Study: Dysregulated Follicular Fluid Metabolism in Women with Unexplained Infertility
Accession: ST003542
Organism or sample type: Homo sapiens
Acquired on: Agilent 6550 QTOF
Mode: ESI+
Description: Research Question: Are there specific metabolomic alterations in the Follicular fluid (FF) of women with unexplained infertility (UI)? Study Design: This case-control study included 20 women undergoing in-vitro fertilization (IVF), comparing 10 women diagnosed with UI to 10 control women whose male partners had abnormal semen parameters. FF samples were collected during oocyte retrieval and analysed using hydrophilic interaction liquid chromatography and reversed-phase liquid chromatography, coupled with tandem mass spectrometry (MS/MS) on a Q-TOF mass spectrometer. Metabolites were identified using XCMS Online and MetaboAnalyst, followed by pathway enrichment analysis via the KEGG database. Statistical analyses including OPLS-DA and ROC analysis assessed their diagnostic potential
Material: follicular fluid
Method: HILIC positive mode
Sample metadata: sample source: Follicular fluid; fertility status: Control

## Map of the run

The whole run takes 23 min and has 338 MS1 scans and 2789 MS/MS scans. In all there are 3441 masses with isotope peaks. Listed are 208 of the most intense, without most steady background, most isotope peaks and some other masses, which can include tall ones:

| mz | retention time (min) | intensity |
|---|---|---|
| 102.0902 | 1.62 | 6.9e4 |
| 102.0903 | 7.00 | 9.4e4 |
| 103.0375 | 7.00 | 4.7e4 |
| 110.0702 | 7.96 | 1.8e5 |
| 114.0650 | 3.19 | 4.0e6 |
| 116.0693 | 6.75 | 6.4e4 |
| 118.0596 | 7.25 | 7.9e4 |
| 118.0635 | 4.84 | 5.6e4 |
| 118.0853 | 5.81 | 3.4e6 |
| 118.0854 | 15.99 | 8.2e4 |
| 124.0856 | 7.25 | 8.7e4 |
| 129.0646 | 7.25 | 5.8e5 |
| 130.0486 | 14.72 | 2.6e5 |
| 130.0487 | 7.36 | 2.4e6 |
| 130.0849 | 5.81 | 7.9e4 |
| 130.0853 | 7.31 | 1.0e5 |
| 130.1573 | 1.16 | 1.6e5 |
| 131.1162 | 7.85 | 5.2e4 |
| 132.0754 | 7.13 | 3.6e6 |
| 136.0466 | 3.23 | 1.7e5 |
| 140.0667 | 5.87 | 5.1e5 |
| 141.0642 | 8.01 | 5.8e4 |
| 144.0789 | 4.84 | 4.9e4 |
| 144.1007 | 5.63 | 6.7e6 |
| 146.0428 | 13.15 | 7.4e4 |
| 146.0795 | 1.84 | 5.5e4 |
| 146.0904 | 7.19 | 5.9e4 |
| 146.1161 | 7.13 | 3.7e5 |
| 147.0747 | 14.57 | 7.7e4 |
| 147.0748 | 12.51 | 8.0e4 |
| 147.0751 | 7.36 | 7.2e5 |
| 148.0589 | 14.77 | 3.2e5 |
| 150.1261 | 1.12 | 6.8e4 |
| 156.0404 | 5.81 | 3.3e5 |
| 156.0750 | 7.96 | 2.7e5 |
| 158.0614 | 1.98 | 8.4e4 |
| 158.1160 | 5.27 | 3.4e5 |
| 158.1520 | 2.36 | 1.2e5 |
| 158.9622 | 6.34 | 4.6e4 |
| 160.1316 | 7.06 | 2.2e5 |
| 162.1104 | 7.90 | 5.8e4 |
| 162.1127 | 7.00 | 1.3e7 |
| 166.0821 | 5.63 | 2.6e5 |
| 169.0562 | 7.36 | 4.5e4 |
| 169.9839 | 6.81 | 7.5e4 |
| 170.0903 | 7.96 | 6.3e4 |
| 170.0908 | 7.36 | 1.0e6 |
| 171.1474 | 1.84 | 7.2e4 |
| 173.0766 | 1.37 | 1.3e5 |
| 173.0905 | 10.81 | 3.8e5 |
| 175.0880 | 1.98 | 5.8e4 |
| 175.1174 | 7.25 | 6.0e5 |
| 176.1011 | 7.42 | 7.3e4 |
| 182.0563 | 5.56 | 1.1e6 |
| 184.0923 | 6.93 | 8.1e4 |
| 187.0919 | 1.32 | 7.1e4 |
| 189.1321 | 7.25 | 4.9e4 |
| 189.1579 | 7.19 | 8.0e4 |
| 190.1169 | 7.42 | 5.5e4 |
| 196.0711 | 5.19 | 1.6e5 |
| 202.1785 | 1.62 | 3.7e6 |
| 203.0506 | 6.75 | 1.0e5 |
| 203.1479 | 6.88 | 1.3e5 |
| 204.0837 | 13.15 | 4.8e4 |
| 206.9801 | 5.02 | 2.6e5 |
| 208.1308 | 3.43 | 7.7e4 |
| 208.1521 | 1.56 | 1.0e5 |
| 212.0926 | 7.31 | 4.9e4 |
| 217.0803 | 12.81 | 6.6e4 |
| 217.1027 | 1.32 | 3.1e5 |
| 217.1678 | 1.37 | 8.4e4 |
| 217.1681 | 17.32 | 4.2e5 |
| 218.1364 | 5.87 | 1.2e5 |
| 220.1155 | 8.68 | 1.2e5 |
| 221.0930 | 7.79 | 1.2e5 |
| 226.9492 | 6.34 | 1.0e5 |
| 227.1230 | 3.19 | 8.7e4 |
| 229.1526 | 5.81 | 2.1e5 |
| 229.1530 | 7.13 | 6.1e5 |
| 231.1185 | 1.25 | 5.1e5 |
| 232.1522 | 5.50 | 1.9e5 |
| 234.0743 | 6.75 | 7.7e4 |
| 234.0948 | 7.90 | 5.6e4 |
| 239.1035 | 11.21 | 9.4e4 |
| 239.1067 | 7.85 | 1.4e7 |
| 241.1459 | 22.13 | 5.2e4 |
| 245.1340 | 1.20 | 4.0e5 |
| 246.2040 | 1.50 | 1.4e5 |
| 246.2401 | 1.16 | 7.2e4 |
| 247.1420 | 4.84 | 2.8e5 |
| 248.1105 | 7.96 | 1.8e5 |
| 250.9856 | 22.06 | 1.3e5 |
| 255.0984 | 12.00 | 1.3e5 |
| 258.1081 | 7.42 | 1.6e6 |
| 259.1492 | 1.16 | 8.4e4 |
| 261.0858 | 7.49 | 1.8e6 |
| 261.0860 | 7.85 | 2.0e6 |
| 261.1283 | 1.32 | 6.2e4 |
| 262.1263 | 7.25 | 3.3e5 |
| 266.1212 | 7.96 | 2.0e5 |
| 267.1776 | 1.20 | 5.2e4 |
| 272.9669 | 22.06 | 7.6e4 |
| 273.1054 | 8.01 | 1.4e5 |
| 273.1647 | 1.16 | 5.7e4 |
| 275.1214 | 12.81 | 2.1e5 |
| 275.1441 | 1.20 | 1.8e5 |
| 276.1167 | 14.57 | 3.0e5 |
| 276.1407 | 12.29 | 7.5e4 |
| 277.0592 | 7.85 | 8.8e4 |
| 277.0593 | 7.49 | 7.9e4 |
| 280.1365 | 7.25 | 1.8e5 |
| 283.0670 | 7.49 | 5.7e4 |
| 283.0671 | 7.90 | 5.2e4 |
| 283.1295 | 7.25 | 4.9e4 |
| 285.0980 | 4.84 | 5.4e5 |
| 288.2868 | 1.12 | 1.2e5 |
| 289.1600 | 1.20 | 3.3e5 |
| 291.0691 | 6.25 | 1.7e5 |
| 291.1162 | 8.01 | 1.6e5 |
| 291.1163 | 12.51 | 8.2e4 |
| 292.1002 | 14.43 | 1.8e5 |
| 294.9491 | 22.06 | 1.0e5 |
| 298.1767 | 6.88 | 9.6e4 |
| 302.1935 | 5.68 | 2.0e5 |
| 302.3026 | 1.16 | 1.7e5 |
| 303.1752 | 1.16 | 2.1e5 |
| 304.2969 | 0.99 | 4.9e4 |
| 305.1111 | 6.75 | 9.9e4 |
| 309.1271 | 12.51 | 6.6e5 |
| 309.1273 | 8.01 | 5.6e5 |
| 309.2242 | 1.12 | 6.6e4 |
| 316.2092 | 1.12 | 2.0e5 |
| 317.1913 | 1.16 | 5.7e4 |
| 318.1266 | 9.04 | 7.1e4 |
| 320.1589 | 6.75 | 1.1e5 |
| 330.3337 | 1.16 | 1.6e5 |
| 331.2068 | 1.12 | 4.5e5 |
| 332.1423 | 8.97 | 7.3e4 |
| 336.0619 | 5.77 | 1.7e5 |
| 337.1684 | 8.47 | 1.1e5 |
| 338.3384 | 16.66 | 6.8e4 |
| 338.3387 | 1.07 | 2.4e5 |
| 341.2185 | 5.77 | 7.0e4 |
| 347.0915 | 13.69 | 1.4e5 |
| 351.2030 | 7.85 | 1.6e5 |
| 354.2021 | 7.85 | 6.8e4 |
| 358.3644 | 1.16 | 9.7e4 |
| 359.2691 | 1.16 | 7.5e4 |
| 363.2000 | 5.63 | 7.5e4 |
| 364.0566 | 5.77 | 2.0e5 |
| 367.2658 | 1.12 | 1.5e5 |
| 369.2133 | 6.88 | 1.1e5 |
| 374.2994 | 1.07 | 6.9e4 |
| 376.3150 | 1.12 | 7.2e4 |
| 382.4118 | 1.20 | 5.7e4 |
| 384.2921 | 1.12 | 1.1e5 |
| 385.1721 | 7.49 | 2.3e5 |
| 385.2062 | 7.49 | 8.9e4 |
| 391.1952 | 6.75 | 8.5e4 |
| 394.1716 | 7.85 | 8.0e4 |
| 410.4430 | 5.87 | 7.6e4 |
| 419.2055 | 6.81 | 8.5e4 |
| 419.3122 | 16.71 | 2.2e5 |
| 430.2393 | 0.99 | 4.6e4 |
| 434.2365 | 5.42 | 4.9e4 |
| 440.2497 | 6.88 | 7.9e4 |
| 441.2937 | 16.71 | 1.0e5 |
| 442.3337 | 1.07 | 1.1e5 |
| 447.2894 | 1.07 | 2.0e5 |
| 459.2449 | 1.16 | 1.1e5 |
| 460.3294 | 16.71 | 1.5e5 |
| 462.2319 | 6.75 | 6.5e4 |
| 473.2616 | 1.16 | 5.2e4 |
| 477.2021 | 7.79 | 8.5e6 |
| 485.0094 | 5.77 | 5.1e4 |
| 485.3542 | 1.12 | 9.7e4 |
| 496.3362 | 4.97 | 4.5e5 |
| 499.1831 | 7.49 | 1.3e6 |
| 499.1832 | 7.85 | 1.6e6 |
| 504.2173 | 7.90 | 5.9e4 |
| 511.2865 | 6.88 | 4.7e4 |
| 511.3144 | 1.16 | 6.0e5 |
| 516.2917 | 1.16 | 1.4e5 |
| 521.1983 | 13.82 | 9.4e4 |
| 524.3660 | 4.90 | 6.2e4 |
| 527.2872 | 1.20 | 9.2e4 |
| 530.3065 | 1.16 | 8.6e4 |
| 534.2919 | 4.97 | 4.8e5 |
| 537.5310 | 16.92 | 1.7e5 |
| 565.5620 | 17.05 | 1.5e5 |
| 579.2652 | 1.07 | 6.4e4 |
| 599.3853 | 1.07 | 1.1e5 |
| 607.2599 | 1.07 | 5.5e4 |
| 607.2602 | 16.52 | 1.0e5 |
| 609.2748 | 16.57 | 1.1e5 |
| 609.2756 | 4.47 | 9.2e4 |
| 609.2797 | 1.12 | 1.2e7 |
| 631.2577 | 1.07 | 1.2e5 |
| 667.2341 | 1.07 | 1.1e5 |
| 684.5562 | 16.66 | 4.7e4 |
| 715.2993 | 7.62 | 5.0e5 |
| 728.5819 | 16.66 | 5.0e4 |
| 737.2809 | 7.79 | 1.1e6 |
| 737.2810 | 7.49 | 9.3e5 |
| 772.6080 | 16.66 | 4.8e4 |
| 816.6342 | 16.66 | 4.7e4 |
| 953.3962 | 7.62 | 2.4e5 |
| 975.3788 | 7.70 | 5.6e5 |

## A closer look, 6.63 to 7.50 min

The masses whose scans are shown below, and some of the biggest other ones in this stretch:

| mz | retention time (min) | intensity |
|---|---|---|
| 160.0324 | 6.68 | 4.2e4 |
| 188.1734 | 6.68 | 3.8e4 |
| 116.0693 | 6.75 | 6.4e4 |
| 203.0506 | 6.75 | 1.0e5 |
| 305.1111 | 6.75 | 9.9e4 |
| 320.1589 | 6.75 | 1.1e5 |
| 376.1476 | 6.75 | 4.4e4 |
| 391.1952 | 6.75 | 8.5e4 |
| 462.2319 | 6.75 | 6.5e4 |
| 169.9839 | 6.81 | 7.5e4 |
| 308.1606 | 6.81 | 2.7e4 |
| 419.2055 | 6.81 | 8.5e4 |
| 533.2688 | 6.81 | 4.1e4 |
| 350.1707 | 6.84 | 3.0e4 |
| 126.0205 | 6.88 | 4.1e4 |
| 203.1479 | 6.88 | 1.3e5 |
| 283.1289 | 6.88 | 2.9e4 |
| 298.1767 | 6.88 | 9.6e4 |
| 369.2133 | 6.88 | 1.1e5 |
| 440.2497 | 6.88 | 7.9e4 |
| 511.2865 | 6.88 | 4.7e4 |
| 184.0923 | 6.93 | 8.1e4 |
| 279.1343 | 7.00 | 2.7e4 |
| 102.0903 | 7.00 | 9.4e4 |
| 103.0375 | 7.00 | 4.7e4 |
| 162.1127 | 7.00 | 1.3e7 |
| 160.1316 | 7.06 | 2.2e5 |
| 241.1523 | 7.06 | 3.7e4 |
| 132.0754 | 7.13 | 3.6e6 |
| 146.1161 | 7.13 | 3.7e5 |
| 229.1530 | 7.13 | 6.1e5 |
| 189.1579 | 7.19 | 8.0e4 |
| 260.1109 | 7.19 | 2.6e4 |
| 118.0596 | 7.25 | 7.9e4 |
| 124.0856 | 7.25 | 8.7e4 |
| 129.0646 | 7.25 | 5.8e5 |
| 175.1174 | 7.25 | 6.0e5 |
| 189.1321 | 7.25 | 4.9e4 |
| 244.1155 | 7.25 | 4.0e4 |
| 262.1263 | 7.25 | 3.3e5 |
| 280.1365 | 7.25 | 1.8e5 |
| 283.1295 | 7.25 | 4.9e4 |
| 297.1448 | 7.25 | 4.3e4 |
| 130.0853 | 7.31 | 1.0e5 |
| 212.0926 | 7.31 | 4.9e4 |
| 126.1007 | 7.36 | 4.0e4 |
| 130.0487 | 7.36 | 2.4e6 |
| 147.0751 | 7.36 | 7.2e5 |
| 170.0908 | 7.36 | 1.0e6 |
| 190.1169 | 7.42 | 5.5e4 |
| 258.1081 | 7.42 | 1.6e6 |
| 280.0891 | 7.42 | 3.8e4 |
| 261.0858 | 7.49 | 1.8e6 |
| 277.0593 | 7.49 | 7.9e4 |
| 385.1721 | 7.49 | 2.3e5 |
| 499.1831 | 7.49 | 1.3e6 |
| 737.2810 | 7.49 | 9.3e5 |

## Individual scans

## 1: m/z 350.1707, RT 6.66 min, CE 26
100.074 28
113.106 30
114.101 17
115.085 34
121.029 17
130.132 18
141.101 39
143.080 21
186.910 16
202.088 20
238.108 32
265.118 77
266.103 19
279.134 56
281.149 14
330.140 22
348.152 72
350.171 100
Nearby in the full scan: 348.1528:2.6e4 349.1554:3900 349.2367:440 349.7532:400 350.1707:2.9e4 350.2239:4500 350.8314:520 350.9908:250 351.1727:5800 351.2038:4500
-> Low-mass fragments fit 143.080 C6H11N2O2+, 130.132 C6H16N3+, 115.085 C5H11N2O+, 114.101 C5H12N3+, 113.106 C6H13N2+.

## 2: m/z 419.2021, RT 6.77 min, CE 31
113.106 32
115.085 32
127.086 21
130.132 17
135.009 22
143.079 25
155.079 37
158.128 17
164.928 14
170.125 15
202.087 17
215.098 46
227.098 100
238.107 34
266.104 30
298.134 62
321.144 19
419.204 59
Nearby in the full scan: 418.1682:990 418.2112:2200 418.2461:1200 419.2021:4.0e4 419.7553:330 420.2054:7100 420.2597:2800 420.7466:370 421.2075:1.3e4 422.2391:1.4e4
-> Low-mass fragments fit 130.132 C6H16N3+, 127.086 C6H11N2O+, 115.085 C5H11N2O+, 113.106 C6H13N2+.

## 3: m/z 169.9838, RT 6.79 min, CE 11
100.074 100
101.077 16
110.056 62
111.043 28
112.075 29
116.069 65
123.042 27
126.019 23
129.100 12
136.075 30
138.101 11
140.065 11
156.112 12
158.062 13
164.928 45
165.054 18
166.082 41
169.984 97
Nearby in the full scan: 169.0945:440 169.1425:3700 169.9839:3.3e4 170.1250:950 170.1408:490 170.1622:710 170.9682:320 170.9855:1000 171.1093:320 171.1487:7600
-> No confident match or formula.

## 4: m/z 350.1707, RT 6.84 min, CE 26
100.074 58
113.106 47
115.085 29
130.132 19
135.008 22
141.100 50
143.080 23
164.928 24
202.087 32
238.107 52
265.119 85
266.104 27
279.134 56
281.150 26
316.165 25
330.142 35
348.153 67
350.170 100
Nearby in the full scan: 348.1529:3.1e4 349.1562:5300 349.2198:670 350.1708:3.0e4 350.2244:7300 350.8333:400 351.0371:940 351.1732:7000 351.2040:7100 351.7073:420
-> Low-mass fragments fit 143.080 C6H11N2O2+, 130.132 C6H16N3+, 115.085 C5H11N2O+, 113.106 C6H13N2+.

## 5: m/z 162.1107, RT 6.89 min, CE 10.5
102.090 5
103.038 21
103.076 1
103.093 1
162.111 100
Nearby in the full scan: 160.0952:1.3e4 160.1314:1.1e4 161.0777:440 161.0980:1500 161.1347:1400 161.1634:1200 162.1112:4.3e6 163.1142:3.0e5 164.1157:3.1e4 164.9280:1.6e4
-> Ion formula C7H16NO3+; adduct and structure open.
Assigned peaks:
- m/z 102.090 C5H12NO+
- m/z 103.038 C4H7O3+
- m/z 162.111 C7H16NO3+ (precursor)

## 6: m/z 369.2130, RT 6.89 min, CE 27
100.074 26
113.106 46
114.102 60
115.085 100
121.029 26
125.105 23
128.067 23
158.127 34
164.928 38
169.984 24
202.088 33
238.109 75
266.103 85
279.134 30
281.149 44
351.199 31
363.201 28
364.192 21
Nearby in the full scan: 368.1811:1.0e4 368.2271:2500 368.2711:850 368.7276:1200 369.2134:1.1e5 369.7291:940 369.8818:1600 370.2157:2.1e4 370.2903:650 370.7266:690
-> Low-mass fragments fit 158.127 C7H16N3O+, 115.085 C5H11N2O+, 114.102 C5H12N3+, 113.106 C6H13N2+.

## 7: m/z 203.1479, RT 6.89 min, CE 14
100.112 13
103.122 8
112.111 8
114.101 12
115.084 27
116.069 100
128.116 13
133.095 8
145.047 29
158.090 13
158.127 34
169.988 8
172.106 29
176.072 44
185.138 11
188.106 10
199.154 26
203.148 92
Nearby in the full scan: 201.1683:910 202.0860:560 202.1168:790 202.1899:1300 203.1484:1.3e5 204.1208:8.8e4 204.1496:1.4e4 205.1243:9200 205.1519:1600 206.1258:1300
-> Best ion formula, uncertain: C8H19N4O2+. The call may need more than this one scan.
Ranked candidates for C8H18N4O2 [M+H]+:
- Symmetric dimethylarginine, CN=C(NC)NCCCC(N)C(=O)O: 0.51
- something else: 0.49
Assigned peaks:
- m/z 100.112 C6H14N+
- m/z 103.122 C5H15N2+
- m/z 112.111 C7H14N+
- m/z 116.069 C5H10NO2+
- m/z 158.127 C7H16N3O+
- m/z 172.106 C7H14N3O2+
- m/z 185.138 C8H17N4O+
- m/z 203.148 C8H19N4O2+ (precursor)

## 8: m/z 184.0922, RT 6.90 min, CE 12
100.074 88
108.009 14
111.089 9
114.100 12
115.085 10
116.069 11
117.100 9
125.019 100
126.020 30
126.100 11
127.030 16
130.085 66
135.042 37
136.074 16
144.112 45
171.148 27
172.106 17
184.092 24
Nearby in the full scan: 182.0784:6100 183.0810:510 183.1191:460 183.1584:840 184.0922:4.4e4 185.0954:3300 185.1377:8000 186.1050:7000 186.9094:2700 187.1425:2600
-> Best ion formula, uncertain: C7H15NNaO3+. Another ion of the same compound would help confirm this.
Assigned peaks:
- m/z 100.074 C5H10NO+
- m/z 116.069 C5H10NO2+
- m/z 125.019 C4H6NaO3+
- m/z 130.085 C6H12NO2+
- m/z 184.092 C7H15NNaO3+ (precursor)

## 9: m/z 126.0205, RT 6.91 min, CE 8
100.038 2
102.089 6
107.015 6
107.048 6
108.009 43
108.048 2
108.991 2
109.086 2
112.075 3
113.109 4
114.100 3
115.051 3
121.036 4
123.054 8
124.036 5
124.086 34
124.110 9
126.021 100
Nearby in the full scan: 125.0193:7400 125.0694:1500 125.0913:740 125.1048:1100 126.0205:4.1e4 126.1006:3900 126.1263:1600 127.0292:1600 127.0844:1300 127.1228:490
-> Precursor loses H2O to 108.009.

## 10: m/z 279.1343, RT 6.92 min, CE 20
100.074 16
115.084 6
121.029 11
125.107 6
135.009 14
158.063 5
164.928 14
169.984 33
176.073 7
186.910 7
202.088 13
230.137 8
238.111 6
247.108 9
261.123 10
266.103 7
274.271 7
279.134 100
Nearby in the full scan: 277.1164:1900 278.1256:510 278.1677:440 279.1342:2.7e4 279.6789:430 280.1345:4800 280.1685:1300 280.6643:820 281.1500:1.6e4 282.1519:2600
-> Precursor loses H2O to 261.123, CH4O to 247.108. Low-mass fragments fit 125.107 C7H13N2+.

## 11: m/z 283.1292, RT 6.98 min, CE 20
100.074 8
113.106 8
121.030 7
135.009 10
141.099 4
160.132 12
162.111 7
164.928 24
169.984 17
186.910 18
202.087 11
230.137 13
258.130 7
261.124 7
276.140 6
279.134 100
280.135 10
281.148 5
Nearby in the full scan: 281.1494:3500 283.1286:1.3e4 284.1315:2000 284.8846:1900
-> Best ion formula, uncertain: C10H23N2O5S+. A better scan would help confirm this. Much of the strong signal is not assigned to this ion.

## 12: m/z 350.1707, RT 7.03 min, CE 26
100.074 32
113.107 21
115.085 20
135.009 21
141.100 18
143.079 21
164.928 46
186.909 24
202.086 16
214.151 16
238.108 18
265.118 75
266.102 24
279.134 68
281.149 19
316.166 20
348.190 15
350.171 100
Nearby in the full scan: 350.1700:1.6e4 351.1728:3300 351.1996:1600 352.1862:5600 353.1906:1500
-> Low-mass fragments fit 115.085 C5H11N2O+, 113.107 C6H13N2+.

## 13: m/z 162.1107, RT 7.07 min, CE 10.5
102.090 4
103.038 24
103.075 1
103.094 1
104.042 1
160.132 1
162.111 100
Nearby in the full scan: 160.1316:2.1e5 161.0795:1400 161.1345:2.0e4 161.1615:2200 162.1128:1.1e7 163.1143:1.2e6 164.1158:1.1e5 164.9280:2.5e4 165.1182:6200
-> Ion formula C7H16NO3+; adduct and structure open.
Assigned peaks:
- m/z 102.090 C5H12NO+
- m/z 103.038 C4H7O3+
- m/z 162.111 C7H16NO3+ (precursor)

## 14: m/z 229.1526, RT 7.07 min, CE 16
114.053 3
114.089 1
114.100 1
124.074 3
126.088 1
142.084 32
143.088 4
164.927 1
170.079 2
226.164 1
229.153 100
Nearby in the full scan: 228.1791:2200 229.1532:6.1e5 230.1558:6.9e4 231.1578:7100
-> Ion formula C11H21N2O3+; adduct and structure open.
Ranked candidates:
- Tmap, CC(C(=O)N1CCCC1C(=O)[O-])[N+](C)(C)C as [M]+: 0.40
- C[N+](C)(C)CCC(=O)N1CCCC1C(=O)O as [M]+ (in silico): 0.03
- something else: 0.57
Assigned peaks:
- m/z 124.074 C7H10NO+
- m/z 142.084 C7H12NO2+
- m/z 170.079 C8H12NO3+
- m/z 229.153 C11H21N2O3+ (precursor)

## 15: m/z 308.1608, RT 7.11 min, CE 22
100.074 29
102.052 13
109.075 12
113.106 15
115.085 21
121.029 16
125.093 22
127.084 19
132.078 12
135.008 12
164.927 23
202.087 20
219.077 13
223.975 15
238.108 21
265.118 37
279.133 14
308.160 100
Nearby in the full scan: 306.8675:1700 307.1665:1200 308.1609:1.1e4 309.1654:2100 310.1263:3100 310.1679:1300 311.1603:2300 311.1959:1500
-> Low-mass fragments fit 115.085 C5H11N2O+, 113.106 C6H13N2+, 109.075 C6H9N2+.

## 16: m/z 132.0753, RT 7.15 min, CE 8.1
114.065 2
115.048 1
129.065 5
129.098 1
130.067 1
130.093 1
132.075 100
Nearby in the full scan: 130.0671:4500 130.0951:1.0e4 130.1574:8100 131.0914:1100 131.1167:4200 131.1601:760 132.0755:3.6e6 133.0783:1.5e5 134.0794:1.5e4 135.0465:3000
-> Ion formula C4H10N3O2+; adduct and structure open. A better scan would help confirm this.

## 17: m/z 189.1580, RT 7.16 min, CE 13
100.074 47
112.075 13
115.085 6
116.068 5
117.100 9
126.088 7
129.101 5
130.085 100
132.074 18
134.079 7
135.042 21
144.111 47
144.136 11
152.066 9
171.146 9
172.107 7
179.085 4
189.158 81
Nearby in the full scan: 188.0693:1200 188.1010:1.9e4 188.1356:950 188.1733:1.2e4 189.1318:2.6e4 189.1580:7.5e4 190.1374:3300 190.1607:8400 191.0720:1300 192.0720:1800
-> Best ion formula, uncertain: C9H21N2O2+. A better scan would help confirm this.
Assigned peaks:
- m/z 100.074 C5H10NO+
- m/z 112.075 C6H10NO+
- m/z 129.101 C6H13N2O+
- m/z 130.085 C6H12NO2+
- m/z 189.158 C9H21N2O2+ (precursor)

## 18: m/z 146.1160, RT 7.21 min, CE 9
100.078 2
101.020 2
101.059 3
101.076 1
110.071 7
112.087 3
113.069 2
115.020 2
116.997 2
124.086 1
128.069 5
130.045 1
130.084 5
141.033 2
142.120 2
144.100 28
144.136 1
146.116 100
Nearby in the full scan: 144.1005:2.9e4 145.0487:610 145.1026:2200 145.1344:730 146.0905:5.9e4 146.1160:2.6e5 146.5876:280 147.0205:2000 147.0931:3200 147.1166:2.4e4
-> Best ion formula, uncertain: C7H16NO2+.

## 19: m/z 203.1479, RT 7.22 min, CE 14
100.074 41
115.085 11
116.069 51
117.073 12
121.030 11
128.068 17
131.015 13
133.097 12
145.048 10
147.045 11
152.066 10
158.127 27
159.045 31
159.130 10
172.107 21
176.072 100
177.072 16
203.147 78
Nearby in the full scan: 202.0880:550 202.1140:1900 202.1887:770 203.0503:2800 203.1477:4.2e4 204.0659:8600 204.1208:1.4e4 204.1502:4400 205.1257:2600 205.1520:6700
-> Best ion formula, uncertain: C8H19N4O2+. The call may need more than this one scan.

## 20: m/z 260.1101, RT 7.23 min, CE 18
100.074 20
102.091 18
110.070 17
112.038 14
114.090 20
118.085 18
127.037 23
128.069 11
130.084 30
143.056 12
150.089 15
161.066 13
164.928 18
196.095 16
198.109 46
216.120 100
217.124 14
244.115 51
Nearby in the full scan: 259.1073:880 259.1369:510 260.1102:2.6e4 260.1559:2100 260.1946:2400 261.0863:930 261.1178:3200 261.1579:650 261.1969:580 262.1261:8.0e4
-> Ion formula C11H18NO6+; adduct and structure open.
Assigned peaks:
- m/z 100.074 C5H10NO+
- m/z 102.091 C5H12NO+
- m/z 112.038 C5H6NO2+
- m/z 114.090 C6H12NO+
- m/z 118.085 C5H12NO2+
- m/z 128.069 C6H10NO2+
- m/z 196.095 C10H14NO3+
- m/z 216.120 C10H18NO4+

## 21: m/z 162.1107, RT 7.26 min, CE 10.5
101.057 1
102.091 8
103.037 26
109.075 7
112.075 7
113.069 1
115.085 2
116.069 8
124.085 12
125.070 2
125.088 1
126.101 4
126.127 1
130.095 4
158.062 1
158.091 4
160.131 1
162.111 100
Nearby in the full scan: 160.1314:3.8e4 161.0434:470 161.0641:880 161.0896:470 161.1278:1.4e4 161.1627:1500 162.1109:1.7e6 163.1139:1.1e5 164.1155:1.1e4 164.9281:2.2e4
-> Best ion formula, uncertain: C7H16NO3+.
Assigned peaks:
- m/z 102.091 C5H12NO+
- m/z 103.037 C4H7O3+
- m/z 112.075 C6H10NO+
- m/z 116.069 C5H10NO2+
- m/z 162.111 C7H16NO3+ (precursor)

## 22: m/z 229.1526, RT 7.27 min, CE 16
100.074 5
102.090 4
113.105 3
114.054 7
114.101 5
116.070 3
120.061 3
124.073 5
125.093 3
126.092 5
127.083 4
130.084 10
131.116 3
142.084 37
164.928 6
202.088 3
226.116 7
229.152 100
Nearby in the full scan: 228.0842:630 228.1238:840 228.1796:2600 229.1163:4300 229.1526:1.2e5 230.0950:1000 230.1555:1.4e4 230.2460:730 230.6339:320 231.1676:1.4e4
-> [M+H]+ of C11H20N2O3; best candidate, uncertain: Tmap, CC(C(=O)N1CCCC1C(=O)[O-])[N+](C)(C)C. A better scan would help confirm this.
Ranked candidates for C11H20N2O3 [M+H]+:
- Tmap, CC(C(=O)N1CCCC1C(=O)[O-])[N+](C)(C)C: 0.67
- something else: 0.33
Assigned peaks:
- m/z 100.074 C5H10NO+
- m/z 102.090 C5H12NO+
- m/z 114.054 C5H8NO2+
- m/z 116.070 C5H10NO2+
- m/z 130.084 C6H12NO2+
- m/z 131.116 C6H15N2O+
- m/z 142.084 C7H12NO2+
- m/z 229.152 C11H21N2O3+ (precursor)

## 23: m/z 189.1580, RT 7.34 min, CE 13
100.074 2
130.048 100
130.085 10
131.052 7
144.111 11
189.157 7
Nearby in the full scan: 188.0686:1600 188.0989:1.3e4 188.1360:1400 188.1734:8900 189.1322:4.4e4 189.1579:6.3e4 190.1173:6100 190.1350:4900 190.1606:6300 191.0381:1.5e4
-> Best ion formula, uncertain: C9H21N2O2+. A better scan would help confirm this. Much of the strong signal is not assigned to this ion.

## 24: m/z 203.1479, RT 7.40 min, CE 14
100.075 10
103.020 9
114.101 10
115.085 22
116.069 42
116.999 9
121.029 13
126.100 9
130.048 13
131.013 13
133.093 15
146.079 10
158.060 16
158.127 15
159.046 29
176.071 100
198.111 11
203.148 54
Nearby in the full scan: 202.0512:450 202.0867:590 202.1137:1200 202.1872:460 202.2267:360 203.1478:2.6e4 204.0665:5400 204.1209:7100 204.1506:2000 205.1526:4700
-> Precursor loses CH3NO to 158.127. Low-mass fragments fit 158.127 C7H16N3O+, 146.079 C6H12NO3+, 116.069 C5H10NO2+, 115.085 C5H11N2O+, 114.101 C5H12N3+.

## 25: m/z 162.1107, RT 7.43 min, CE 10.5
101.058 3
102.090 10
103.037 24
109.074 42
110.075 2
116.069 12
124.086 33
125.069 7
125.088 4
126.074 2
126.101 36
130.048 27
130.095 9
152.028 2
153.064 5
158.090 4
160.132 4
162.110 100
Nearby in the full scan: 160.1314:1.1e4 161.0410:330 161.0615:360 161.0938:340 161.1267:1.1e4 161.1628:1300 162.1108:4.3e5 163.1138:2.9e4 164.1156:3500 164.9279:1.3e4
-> Best ion formula, uncertain: C7H16NO3+. A better scan would help confirm this.

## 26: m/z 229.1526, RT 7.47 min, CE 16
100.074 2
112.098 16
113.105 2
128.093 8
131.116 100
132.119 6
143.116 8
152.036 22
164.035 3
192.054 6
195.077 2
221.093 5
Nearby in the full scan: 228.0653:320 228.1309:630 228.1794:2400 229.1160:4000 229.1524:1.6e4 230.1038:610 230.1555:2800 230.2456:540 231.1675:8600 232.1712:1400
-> Best ion formula, uncertain: C11H21N2O3+.
Assigned peaks:
- m/z 131.116 C6H15N2O+
- m/z 143.116 C7H15N2O+

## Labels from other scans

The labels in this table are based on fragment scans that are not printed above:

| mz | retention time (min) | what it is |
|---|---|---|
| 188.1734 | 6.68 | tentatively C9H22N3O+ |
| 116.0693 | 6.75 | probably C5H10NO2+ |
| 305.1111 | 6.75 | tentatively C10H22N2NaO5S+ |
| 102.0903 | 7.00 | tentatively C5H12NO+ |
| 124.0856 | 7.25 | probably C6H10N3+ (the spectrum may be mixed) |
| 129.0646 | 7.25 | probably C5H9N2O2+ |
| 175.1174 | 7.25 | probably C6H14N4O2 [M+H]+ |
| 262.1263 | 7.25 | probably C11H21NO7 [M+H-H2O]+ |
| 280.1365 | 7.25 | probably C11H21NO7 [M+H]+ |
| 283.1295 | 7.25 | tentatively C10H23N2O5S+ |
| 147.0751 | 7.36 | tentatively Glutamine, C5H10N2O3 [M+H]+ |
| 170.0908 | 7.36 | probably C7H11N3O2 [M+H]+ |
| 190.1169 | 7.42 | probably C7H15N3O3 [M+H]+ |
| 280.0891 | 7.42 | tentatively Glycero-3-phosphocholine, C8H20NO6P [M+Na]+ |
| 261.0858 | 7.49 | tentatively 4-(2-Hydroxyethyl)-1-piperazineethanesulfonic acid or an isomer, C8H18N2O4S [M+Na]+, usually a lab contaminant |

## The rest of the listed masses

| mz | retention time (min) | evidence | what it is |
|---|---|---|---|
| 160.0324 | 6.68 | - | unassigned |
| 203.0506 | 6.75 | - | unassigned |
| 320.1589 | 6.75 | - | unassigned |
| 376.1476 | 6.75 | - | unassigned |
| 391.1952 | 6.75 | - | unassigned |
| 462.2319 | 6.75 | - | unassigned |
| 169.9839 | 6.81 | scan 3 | unassigned |
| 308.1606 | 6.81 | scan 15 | unassigned |
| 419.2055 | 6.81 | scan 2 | unassigned |
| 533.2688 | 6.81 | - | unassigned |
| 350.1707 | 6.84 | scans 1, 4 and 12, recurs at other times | unassigned (perhaps background, or a peak's tail) |
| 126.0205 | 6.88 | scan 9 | unassigned |
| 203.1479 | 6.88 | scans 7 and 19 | tentatively C8H19N4O2+ |
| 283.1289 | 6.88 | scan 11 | tentatively C10H23N2O5S+ (the spectrum may be mixed) |
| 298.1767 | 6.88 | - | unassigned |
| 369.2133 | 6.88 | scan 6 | unassigned |
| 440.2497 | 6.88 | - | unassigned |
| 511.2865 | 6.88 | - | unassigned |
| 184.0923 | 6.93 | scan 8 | tentatively C7H15NNaO3+ |
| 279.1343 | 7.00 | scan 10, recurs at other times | unassigned (perhaps background, or a peak's tail) |
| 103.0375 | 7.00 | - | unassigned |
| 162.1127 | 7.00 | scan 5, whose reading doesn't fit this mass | unassigned |
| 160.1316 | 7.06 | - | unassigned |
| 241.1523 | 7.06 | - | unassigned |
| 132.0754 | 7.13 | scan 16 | probably C4H10N3O2+ |
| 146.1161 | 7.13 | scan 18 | tentatively C7H16NO2+ |
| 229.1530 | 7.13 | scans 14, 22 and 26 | tentatively Tmap, C11H20N2O3 [M+H]+ |
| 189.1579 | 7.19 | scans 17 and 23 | tentatively C9H21N2O2+ |
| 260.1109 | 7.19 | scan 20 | C11H18NO6+ |
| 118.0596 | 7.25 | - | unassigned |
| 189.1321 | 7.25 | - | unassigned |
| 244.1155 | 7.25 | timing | probably [M+H-2H2O]+ of the molecule that gives 280.1365 (C11H21NO7) |
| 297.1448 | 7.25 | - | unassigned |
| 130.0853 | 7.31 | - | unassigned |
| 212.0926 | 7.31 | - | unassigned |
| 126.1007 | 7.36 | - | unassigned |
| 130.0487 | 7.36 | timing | probably [M+H-NH3]+ of the molecule that gives 147.0751 (tentatively Glutamine) |
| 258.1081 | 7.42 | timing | probably [M+H]+ of the molecule that gives 280.0891 (tentatively Glycero-3-phosphocholine) |
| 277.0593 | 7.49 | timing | probably [M+K]+ of the molecule that gives 261.0858 (C8H18N2O4S), usually a lab contaminant |
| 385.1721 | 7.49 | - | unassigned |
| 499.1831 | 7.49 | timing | probably [2M+Na]+ of the molecule that gives 261.0858 (C8H18N2O4S), usually a lab contaminant |
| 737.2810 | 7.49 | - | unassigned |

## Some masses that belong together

- At 7.25 min, 2 masses probably come from one molecule, C11H21NO7: 280.1365 [M+H]+ and 244.1155 [M+H-2H2O]+.
- At 7.36 min, 2 masses probably come from one molecule, tentatively Glutamine (C5H10N2O3): 147.0751 [M+H]+ and 130.0487 [M+H-NH3]+.
- At 7.42 min, 2 masses probably come from one molecule, tentatively Glycero-3-phosphocholine (C8H20NO6P): 280.0891 [M+Na]+ and 258.1081 [M+H]+.
- At 7.49 min, 3 masses probably come from one molecule, tentatively 4-(2-Hydroxyethyl)-1-piperazineethanesulfonic acid or an isomer (C8H18N2O4S), usually a lab contaminant: 261.0858 [M+Na]+, 277.0593 [M+K]+ and 499.1831 [2M+Na]+.